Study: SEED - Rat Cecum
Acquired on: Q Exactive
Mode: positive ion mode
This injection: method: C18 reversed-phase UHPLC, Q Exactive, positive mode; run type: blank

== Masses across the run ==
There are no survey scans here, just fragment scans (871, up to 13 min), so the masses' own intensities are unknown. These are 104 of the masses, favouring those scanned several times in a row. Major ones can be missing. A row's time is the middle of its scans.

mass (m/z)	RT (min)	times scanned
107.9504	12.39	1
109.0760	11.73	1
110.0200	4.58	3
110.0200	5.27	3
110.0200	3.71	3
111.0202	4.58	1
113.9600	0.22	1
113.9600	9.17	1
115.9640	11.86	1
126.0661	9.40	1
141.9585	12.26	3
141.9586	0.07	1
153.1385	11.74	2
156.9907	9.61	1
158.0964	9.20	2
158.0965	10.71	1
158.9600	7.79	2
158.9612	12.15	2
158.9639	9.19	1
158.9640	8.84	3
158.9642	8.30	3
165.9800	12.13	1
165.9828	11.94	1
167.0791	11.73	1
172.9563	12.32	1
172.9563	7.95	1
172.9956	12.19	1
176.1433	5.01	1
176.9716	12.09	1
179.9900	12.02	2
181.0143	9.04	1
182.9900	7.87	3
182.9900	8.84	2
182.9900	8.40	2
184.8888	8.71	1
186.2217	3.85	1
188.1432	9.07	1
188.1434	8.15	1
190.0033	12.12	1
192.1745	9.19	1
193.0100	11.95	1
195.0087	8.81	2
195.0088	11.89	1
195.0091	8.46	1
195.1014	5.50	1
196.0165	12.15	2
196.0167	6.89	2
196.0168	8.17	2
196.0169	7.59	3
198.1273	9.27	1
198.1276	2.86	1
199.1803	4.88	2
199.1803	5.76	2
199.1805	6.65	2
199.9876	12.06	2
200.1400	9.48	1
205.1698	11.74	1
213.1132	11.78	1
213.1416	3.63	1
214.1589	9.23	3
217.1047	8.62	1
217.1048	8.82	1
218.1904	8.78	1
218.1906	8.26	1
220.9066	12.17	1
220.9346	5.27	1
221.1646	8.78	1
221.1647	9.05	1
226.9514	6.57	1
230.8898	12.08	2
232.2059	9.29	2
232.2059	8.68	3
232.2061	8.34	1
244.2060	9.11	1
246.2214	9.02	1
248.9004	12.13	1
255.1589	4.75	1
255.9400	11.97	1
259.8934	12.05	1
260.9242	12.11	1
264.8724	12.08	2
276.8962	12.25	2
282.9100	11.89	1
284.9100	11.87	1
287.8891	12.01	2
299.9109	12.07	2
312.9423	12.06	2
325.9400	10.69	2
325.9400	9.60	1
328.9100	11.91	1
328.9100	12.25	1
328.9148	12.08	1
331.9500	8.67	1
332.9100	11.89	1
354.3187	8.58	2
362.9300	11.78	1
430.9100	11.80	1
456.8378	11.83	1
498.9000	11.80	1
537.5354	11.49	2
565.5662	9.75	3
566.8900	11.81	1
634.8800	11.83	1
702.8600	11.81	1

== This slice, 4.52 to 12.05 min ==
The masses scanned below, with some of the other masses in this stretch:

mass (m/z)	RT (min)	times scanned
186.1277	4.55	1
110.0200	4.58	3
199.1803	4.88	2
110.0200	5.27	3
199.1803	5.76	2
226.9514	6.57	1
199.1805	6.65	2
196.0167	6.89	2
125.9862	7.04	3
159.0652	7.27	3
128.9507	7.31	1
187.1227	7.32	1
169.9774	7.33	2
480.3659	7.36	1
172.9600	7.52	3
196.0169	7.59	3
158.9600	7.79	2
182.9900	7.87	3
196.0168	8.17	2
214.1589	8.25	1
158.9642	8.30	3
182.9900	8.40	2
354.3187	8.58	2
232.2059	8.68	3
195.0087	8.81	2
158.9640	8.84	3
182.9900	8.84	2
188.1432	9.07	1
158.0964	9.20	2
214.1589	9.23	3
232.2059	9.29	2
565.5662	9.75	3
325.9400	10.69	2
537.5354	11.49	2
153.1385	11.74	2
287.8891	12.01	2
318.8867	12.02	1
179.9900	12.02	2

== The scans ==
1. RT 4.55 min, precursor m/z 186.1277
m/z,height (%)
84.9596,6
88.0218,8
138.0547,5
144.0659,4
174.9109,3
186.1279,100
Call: Tentative composition C13H16N+. Another ion of the same compound would help confirm this.

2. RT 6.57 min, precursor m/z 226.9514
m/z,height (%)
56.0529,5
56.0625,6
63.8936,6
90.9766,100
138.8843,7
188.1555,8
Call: Reads as salt cluster ion. (p = 0.65)

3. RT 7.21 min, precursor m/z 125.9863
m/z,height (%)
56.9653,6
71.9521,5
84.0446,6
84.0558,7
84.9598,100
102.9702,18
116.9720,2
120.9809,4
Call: Reads as calcium adduct ion (CaC3H4NO2+). (p = 0.65)

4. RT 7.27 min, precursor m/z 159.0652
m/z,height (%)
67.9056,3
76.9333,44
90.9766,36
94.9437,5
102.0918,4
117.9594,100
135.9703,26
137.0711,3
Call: Reads as inorganic or metal-containing ion. (p = 0.80)

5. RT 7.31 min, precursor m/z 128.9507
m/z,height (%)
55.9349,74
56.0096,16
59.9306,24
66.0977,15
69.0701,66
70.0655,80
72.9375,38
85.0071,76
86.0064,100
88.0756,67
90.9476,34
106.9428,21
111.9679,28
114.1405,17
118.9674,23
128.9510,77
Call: Reads as iron adduct ion (FeC2H3NO2+). A better scan would help confirm this. (p = 0.95)

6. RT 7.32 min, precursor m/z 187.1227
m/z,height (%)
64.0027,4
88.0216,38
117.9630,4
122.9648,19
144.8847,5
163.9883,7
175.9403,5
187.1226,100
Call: Tentative composition C12H15N2+. A better scan would help confirm this.

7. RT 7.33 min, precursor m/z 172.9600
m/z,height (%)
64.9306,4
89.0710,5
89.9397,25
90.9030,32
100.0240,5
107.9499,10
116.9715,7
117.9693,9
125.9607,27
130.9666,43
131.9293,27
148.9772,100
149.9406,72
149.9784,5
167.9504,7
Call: Reads as inorganic or metal-containing ion. (p = 0.80)

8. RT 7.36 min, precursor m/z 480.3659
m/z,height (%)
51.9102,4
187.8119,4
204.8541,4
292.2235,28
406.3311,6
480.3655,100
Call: Tentative composition C26H51NNaO5+. (p = 0.72).
Fragment ions: 292.2235: C16H31NNaO2+; 406.3311: C25H44NO3+; 480.3655: C26H51NNaO5+ (precursor)

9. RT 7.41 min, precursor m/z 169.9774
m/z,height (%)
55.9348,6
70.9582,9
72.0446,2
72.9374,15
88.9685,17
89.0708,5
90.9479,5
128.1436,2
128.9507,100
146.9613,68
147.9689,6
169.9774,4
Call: Reads as inorganic or metal-containing ion. (p = 0.80)

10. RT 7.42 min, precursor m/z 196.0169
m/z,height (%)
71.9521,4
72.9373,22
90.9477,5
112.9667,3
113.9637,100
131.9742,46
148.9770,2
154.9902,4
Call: Reads as inorganic or metal-containing ion. (p = 0.80)

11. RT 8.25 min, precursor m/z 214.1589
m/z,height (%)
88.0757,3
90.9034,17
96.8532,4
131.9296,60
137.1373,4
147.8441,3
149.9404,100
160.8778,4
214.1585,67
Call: Reads as inorganic or metal-containing ion. (p = 0.80)

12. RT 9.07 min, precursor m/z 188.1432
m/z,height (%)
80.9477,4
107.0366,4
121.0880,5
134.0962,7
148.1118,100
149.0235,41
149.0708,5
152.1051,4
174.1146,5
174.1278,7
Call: Tentative composition C13H18N+. (p = 0.73).
Fragment ions: 134.0962: C9H12N+ loss of C4H6; 148.1118: C10H14N+ loss of C3H4; 174.1278: C12H16N+ loss of CH2
Candidates for C13H19NO [M+H-H2O]+, with the chance of each: 0.19 CC(=O)CC(C)NCCc1ccccc1; 0.81 something else

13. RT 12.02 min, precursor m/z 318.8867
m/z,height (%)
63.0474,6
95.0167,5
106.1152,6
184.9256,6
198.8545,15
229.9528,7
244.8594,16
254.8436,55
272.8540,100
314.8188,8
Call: Reads as inorganic or metal-containing ion. (p = 0.80)

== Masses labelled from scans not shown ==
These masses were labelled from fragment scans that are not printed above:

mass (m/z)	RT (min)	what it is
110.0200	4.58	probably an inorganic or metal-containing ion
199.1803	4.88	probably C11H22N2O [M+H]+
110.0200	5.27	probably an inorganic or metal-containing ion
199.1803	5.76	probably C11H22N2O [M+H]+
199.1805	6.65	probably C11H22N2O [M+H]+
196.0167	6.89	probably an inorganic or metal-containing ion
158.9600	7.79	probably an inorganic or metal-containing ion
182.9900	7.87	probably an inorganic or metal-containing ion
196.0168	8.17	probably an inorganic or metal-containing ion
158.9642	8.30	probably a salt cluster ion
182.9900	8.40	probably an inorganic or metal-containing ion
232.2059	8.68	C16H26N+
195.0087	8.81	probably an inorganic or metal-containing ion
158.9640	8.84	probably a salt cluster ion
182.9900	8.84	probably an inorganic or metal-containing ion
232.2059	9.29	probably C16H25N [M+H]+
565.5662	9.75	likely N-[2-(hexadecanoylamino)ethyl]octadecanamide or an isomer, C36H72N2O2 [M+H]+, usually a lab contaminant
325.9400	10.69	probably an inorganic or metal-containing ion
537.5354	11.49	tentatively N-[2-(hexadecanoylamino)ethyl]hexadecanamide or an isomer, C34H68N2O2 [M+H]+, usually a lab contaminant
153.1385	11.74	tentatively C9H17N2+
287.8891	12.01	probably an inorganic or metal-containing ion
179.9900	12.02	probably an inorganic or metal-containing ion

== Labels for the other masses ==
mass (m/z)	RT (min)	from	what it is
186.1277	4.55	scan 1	tentatively C13H16N+
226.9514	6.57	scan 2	probably a salt cluster ion
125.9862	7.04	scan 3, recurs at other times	probably a calcium adduct ion (perhaps background, or a peak's tail)
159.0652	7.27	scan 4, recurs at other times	probably an inorganic or metal-containing ion (perhaps background, or a peak's tail)
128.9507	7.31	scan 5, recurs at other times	probably an iron adduct ion (perhaps background, or a peak's tail)
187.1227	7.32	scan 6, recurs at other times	tentatively C12H15N2+ (perhaps background, or a peak's tail)
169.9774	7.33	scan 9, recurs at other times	probably an inorganic or metal-containing ion (perhaps background, or a peak's tail)
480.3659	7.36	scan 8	tentatively C26H51NNaO5+
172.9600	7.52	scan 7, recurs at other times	probably an inorganic or metal-containing ion (perhaps background, or a peak's tail)
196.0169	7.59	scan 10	probably an inorganic or metal-containing ion
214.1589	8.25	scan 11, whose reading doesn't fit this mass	no label
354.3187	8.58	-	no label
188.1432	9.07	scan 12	tentatively C13H18N+
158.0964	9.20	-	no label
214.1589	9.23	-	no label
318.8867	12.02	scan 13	probably an inorganic or metal-containing ion